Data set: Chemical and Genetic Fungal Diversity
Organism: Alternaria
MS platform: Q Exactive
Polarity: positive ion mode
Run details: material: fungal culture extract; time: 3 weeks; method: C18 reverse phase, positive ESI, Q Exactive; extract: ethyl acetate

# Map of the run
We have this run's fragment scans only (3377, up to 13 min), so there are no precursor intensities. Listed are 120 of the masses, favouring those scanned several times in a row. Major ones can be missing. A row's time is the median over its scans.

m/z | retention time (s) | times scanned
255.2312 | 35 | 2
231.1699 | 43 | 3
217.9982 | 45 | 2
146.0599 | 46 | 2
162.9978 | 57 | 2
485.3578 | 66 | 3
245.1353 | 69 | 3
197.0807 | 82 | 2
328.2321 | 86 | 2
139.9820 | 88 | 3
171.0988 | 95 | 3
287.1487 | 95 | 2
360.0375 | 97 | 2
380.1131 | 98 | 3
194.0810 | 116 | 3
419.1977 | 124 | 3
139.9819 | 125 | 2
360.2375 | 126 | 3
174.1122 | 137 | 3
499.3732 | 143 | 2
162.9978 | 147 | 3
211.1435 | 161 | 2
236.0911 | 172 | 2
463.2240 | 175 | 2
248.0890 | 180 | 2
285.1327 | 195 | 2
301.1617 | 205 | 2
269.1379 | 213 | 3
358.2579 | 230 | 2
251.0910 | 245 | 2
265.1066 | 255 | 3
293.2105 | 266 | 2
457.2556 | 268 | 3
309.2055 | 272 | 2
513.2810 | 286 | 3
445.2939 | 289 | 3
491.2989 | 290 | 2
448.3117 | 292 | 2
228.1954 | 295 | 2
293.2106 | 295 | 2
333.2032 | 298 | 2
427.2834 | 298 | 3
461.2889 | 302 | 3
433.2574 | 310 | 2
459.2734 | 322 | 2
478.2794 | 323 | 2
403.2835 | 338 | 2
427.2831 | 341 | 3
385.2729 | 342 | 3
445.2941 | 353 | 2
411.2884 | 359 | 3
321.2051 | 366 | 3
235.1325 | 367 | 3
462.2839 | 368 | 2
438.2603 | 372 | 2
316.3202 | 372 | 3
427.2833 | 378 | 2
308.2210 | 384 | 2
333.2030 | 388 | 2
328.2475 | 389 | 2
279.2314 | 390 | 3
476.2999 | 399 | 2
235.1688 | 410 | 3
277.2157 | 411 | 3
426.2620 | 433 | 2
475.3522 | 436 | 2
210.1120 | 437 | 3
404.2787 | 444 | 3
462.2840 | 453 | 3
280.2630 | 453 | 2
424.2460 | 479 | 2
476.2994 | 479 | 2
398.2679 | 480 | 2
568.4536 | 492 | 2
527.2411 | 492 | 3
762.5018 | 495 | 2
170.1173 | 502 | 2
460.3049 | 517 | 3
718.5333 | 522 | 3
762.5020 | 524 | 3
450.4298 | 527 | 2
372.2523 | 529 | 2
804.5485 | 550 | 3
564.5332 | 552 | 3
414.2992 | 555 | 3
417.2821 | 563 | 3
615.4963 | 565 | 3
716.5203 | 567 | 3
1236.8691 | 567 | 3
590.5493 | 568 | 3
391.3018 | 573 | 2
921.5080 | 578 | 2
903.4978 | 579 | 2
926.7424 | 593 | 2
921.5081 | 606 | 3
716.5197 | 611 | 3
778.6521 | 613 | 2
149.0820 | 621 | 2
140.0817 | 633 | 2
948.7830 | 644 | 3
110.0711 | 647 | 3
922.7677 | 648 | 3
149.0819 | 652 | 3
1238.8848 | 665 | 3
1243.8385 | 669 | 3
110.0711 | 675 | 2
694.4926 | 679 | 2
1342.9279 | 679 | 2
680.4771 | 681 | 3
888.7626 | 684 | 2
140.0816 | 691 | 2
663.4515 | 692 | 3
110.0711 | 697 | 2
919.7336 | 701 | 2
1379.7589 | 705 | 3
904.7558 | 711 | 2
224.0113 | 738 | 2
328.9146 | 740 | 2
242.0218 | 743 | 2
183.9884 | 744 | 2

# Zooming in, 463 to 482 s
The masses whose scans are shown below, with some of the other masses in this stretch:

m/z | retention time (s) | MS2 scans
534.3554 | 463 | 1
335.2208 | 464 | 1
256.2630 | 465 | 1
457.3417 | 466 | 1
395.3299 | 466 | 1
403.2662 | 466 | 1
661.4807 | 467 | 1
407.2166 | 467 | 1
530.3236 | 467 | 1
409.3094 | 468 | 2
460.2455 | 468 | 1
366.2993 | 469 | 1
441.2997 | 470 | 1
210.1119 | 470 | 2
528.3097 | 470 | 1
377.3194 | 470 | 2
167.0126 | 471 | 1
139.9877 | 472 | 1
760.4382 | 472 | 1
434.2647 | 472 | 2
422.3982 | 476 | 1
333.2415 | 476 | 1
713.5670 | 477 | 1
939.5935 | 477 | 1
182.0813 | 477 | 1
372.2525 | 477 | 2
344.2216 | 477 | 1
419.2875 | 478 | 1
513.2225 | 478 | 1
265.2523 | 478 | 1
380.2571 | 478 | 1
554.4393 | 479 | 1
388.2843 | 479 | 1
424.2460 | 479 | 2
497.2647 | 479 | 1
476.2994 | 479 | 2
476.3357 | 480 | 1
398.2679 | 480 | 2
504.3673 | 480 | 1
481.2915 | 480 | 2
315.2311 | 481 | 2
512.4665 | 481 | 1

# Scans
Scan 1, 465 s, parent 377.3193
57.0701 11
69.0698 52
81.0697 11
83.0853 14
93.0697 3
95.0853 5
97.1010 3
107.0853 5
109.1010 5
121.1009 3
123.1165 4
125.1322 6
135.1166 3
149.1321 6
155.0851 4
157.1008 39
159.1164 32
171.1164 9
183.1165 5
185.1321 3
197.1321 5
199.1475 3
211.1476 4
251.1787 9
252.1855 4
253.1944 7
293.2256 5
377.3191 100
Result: Ion formula C28H41+; adduct and structure open. Estimated probability 0.99.
Peak formulas, by exact mass:
  57.0701 C4H9+
  69.0698 C5H9+
  81.0697 C6H9+
  83.0853 C6H11+
  93.0697 C7H9+
  95.0853 C7H11+
  97.1010 C7H13+
  107.0853 C8H11+
  109.1010 C8H13+
  123.1165 C9H15+
  125.1322 C9H17+
  135.1166 C10H15+
  149.1321 C11H17+
  155.0851 C12H11+
  157.1008 C12H13+
  159.1164 C12H15+
  171.1164 C13H15+
  183.1165 C14H15+
  185.1321 C14H17+
  197.1321 C15H17+
  199.1475 C15H19+
  211.1476 C16H19+
  251.1787 C19H23+
  253.1944 C19H25+
  293.2256 C22H29+ (loss of C6H12)
  377.3191 C28H41+ precursor
Ranked candidates for C28H44O2 [M+H-2H2O]+:
  CC1=C(C=CC2=CCCC3(C)C2CCC3C(C)C=CC(C)C(C)C)CC(O)CC1O: 0.06
  CC(C)C(C)C=CC(C)C1CCC2C3=C(CCC21C)C1(C)CCC(O)CC1(O)C=C3 (in silico): 0.05
  other: 0.89

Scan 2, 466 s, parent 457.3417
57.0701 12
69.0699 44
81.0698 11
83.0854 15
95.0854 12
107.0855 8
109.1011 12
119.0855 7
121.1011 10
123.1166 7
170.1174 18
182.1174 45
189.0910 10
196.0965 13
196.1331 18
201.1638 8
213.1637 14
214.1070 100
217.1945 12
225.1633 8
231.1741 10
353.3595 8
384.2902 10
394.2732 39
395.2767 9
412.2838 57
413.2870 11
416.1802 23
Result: Likely formula C28H41NO3 ([M+NH4]+, ion C28H45N2O3+). This scan alone may not settle the call. Estimated probability 0.74.
Peak formulas, by exact mass:
  57.0701 C4H9+
  69.0699 C5H9+
  81.0698 C6H9+
  83.0854 C6H11+
  95.0854 C7H11+
  107.0855 C8H11+
  109.1011 C8H13+
  119.0855 C9H11+
  123.1166 C9H15+
  170.1174 C9H16NO2+
  182.1174 C10H16NO2+
  189.0910 C12H13O2+
  196.0965 C10H14NO3+
  196.1331 C11H18NO2+
  201.1638 C15H21+
  213.1637 C16H21+
  217.1945 C16H25+
  225.1633 C17H21+
  231.1741 C16H23O+
  384.2902 C25H38NO2+ (loss of C3H7NO)
  394.2732 C26H36NO2+
  412.2838 C26H38NO3+ (loss of C2H7N)

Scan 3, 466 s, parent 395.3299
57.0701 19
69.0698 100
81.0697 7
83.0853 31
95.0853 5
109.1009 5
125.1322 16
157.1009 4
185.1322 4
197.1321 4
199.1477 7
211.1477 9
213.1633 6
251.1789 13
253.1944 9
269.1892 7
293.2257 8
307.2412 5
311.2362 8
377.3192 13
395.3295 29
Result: Ion formula C28H43O+; adduct and structure open. Estimated probability 1.00. Likely class: Steroids and steroid derivatives.
Peak formulas, by exact mass:
  57.0701 C4H9+
  69.0698 C5H9+
  81.0697 C6H9+
  83.0853 C6H11+
  95.0853 C7H11+
  109.1009 C8H13+
  125.1322 C9H17+
  157.1009 C12H13+
  185.1322 C14H17+
  197.1321 C15H17+
  199.1477 C15H19+
  211.1477 C16H19+
  213.1633 C16H21+
  251.1789 C19H23+
  253.1944 C19H25+
  269.1892 C19H25O+
  293.2257 C22H29+
  307.2412 C23H31+ (loss of C5H12O)
  311.2362 C22H31O+ (loss of C6H12)
  377.3192 C28H41+ (loss of H2O)
  395.3295 C28H43O+ precursor

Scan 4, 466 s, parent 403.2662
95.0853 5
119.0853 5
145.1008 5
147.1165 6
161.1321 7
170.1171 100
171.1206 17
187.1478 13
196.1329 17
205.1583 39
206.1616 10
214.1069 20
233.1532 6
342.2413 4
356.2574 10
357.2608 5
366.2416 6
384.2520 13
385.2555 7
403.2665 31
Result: Ion formula probably C24H36NO4+. The selected precursor is its M+1 isotope peak. Estimated probability 0.51.

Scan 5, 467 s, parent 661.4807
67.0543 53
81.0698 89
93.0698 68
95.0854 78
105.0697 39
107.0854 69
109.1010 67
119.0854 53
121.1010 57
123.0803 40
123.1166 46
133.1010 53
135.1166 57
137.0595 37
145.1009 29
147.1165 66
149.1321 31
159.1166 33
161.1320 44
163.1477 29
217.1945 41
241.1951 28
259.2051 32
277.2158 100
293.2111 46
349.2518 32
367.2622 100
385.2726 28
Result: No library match. Formula candidates: C43H65O5+ 0.72; C35H69N2O7S+ 0.09. The first would be C43H64O5 as [M+H]+. Under C43H65O5+: peaks explained: 385.2726 C25H37O3+, 367.2622 C25H35O2+, 349.2518 C25H33O+, 293.2111 C18H29O3+, 277.2158 C18H29O2+, 259.2051 C18H27O+, 241.1951 C18H25+, 217.1945 C16H25+, 163.1477 C12H19+, 161.1320 C12H17+, 159.1166 C12H15+, 149.1321 C11H17+, 147.1165 C11H15+, 145.1009 C11H13+, 137.0595 C8H9O2+, 135.1166 C10H15+, 133.1010 C10H13+, 123.1166 C9H15+, 123.0803 C8H11O+, 119.0854 C9H11+, 109.1010 C8H13+, 107.0854 C8H11+, 105.0697 C8H9+, 95.0854 C7H11+, 93.0698 C7H9+, 81.0698 C6H9+, 67.0543 C5H7+.

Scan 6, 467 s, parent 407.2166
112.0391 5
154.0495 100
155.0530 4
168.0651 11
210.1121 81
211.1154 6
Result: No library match. Formula candidates: C21H31N2O6+ 0.71. The first would be C21H30N2O6 as [M+H]+. Under C21H31N2O6+: assigned ions: 210.1121 C11H16NO3+, 168.0651 C8H10NO3+, 154.0495 C7H8NO3+, 112.0391 C5H6NO2+.

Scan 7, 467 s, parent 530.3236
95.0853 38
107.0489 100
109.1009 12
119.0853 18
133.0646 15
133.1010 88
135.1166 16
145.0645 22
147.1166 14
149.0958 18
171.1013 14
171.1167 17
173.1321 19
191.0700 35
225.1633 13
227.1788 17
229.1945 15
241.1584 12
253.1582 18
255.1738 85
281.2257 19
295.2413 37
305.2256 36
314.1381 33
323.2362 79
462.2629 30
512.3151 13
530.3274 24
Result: Likely formula C34H43NO4 ([M+H]+, ion C34H44NO4+). Estimated probability 0.80.
Peak formulas, by exact mass:
  95.0853 C7H11+
  107.0489 C7H7O+
  109.1009 C8H13+
  119.0853 C9H11+
  133.0646 C9H9O+
  133.1010 C10H13+
  135.1166 C10H15+
  145.0645 C10H9O+
  147.1166 C11H15+
  149.0958 C10H13O+
  171.1013 C9H15O3+
  171.1167 C13H15+
  173.1321 C13H17+
  191.0700 C11H11O3+
  225.1633 C17H21+
  227.1788 C17H23+
  229.1945 C17H25+
  241.1584 C17H21O+
  253.1582 C18H21O+
  255.1738 C18H23O+
  281.2257 C21H29+
  295.2413 C22H31+
  305.2256 C23H29+
  314.1381 C18H20NO4+
  323.2362 C23H31O+
  462.2629 C29H36NO4+ (loss of C5H8)
  512.3151 C34H42NO3+ (loss of H2O)
  530.3274 C34H44NO4+ precursor

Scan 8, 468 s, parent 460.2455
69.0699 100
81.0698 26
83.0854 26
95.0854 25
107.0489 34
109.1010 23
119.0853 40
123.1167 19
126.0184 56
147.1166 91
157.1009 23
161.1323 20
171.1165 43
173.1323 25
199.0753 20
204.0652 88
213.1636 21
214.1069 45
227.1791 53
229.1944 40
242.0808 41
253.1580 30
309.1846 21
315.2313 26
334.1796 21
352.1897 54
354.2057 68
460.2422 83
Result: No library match. Formula candidates: C22H39NO7P+ 0.18. Low-mass fragments fit 173.1323 C13H17+, 171.1165 C13H15+, 161.1323 C12H17+, 157.1009 C12H13+, 147.1166 C11H15+, 126.0184 C5H4NO3+, 123.1167 C9H15+, 119.0853 C9H11+, 109.1010 C8H13+, 107.0489 C7H7O+, 95.0854 C7H11+, 83.0854 C6H11+, 81.0698 C6H9+, 69.0699 C5H9+.

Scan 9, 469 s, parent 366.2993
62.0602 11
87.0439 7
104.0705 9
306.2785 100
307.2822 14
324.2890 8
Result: Likely formula C22H39NO3 ([M+H]+, ion C22H40NO3+). Estimated probability 0.84. Likely class: Fatty Acyls.
Peak formulas, by exact mass:
  62.0602 C2H8NO+
  87.0439 C4H7O2+
  104.0705 C4H10NO2+
  306.2785 C20H36NO+ (loss of C2H4O2)
  324.2890 C20H38NO2+ (loss of C2H2O)
Ranked candidates for C22H39NO3 [M+H]+:
  CCCCCC=CCC=CCCCCCCCC(=O)NCCOC(C)=O (in silico): 0.22
  other: 0.78

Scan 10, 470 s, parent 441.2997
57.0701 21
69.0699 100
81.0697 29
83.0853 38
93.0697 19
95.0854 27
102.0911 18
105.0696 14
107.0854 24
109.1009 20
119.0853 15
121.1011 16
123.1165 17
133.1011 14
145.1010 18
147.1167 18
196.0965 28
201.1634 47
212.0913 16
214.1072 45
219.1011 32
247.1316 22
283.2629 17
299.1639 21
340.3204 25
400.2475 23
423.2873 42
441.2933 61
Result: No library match. No confident formula. Low-mass fragments fit 147.1167 C11H15+, 145.1010 C11H13+, 133.1011 C10H13+, 123.1165 C9H15+, 119.0853 C9H11+, 109.1009 C8H13+, 107.0854 C8H11+, 105.0696 C8H9+, 102.0911 C5H12NO+, 95.0854 C7H11+, 93.0697 C7H9+, 83.0853 C6H11+, 81.0697 C6H9+, 69.0699 C5H9+, 57.0701 C4H9+.

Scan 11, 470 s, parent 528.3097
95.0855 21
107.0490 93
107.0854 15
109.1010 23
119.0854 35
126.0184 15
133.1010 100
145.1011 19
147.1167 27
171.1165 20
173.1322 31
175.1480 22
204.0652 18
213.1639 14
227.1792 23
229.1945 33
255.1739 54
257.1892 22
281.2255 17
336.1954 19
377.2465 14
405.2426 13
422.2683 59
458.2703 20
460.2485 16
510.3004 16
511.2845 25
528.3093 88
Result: Likely formula C34H41NO4 ([M+H]+, ion C34H42NO4+). Estimated probability 0.82.
Peak formulas, by exact mass:
  95.0855 C7H11+
  107.0490 C7H7O+
  107.0854 C8H11+
  109.1010 C8H13+
  119.0854 C9H11+
  126.0184 C5H4NO3+
  133.1010 C10H13+
  145.1011 C11H13+
  147.1167 C11H15+
  171.1165 C13H15+
  173.1322 C13H17+
  175.1480 C13H19+
  204.0652 C11H10NO3+
  213.1639 C16H21+
  227.1792 C17H23+
  229.1945 C17H25+
  255.1739 C18H23O+
  257.1892 C18H25O+
  281.2255 C21H29+
  336.1954 C22H26NO2+
  377.2465 C26H33O2+
  405.2426 C27H33O3+
  422.2683 C27H36NO3+
  460.2485 C29H34NO4+ (loss of C5H8)
  510.3004 C34H40NO3+ (loss of H2O)
  511.2845 C34H39O4+ (loss of NH3)
  528.3093 C34H42NO4+ precursor

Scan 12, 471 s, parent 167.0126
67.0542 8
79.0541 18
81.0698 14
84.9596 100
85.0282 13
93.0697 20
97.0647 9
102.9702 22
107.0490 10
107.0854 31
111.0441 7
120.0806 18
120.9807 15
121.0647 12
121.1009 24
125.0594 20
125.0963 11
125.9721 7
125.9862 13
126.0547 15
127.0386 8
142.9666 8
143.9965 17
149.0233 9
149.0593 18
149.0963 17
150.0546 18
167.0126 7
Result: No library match. No confident formula.

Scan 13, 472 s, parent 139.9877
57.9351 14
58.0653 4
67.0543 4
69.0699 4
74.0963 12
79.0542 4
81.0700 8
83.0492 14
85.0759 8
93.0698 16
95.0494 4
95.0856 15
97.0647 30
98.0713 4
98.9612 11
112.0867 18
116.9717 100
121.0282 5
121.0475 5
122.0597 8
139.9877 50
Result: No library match. No confident formula.

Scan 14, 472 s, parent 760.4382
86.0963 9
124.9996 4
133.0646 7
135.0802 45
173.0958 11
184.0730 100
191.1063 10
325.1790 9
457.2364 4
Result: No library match. No confident formula. Low-mass fragments fit 135.0802 C9H11O+, 86.0963 C5H12N+.

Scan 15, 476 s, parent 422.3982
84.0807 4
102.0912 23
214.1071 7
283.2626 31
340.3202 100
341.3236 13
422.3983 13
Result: Ion formula C27H52NO2+; adduct and structure open. Estimated probability 0.96.
Peak formulas, by exact mass:
  84.0807 C5H10N+
  102.0912 C5H12NO+
  283.2626 C18H35O2+
  340.3202 C21H42NO2+ (loss of C6H10)
  422.3983 C27H52NO2+ precursor

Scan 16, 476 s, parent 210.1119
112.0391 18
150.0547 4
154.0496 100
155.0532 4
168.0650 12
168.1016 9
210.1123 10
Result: Likely formula C11H15NO3 ([M+H]+, ion C11H16NO3+). Estimated probability 0.87.
Peak formulas, by exact mass:
  112.0391 C5H6NO2+ (loss of C6H10O)
  150.0547 C8H8NO2+ (loss of C3H8O)
  154.0496 C7H8NO3+ (loss of C4H8)
  168.0650 C8H10NO3+ (loss of C3H6)
  168.1016 C9H14NO2+ (loss of C2H2O)
  210.1123 C11H16NO3+ precursor

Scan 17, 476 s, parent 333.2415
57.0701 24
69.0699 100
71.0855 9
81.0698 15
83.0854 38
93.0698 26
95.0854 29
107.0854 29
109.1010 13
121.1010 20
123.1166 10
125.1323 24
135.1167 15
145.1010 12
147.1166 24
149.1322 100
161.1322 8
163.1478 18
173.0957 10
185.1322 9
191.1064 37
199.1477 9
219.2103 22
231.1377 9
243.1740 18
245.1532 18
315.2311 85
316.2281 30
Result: Ion formula C21H33O3+; adduct and structure open. Estimated probability 1.00.
Peak formulas, by exact mass:
  57.0701 C4H9+
  69.0699 C5H9+
  71.0855 C5H11+
  81.0698 C6H9+
  83.0854 C6H11+
  93.0698 C7H9+
  95.0854 C7H11+
  107.0854 C8H11+
  109.1010 C8H13+
  123.1166 C9H15+
  125.1323 C9H17+
  135.1167 C10H15+
  145.1010 C11H13+
  147.1166 C11H15+
  149.1322 C11H17+
  161.1322 C12H17+
  163.1478 C12H19+
  173.0957 C12H13O+
  185.1322 C14H17+
  191.1064 C12H15O2+
  199.1477 C15H19+
  219.2103 C16H27+
  231.1377 C15H19O2+
  243.1740 C17H23O+ (loss of C4H10O2)
  245.1532 C16H21O2+ (loss of C5H12O)
  315.2311 C21H31O2+ (loss of H2O)
Ranked candidates for C21H32O3 [M+H]+:
  Demethylincisterol A3, CC(C)C(C)C=CC(C)C1CCC2C3=CC(=O)OC3(O)CCC21C: 0.32
  Fusariumin C, CCC(C)C(C)C=CC(C)C1CCC2=C(C(=O)O)C(=O)CCC21C: 0.05
  other: 0.63

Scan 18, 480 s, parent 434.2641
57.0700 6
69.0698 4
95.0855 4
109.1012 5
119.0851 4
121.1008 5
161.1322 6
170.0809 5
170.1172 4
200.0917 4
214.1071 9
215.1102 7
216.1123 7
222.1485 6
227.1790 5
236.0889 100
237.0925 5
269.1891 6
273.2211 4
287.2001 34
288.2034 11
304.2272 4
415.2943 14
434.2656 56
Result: Ion formula probably C26H37NNaO3+. Another ion of the same compound would help confirm this. Some main peaks are unassigned, so the spectrum may be mixed.

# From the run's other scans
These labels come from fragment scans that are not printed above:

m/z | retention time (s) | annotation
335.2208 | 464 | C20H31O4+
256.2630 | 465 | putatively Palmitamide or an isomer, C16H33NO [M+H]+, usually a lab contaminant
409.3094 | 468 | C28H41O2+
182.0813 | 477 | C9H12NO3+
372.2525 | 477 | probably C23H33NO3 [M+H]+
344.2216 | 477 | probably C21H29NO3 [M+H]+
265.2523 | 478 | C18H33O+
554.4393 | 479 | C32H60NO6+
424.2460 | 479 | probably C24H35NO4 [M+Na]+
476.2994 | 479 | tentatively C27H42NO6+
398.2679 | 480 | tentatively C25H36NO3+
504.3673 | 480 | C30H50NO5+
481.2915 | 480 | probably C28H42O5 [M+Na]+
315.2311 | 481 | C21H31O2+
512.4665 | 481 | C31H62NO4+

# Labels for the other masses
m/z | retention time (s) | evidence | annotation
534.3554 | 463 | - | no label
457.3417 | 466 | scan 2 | probably C28H41NO3 [M+NH4]+
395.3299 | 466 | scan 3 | C28H43O+
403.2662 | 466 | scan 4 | perhaps an isotope peak of C24H36NO4+
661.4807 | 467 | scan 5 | no label
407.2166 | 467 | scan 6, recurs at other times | no label (perhaps background, or a peak's tail)
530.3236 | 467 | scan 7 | probably C34H43NO4 [M+H]+
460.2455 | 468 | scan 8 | no label
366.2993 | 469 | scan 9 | probably C22H39NO3 [M+H]+
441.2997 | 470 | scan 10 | no label
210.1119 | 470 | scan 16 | probably C11H15NO3 [M+H]+
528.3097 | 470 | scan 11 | probably C34H41NO4 [M+H]+
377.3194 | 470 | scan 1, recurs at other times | C28H41+ (perhaps background, or a peak's tail)
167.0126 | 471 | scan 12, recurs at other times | no label (perhaps background, or a peak's tail)
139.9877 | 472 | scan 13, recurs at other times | no label (perhaps background, or a peak's tail)
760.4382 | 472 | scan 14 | no label
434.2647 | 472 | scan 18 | tentatively C26H37NNaO3+ (the spectrum may be mixed)
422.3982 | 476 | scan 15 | C27H52NO2+
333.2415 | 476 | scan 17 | C21H33O3+
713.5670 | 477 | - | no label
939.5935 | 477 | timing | probably [2M+Na]+ of the molecule that gives 481.2915 (C28H42O5)
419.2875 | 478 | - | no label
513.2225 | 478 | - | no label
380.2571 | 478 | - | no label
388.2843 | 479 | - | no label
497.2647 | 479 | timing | probably [M+K]+ of the molecule that gives 481.2915 (C28H42O5)
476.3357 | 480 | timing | probably [M+NH4]+ of the molecule that gives 481.2915 (C28H42O5)

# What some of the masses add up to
- At 480 s, 4 masses probably come from one molecule, C28H42O5: 481.2915 [M+Na]+, 476.3357 [M+NH4]+, 497.2647 [M+K]+ and 939.5935 [2M+Na]+.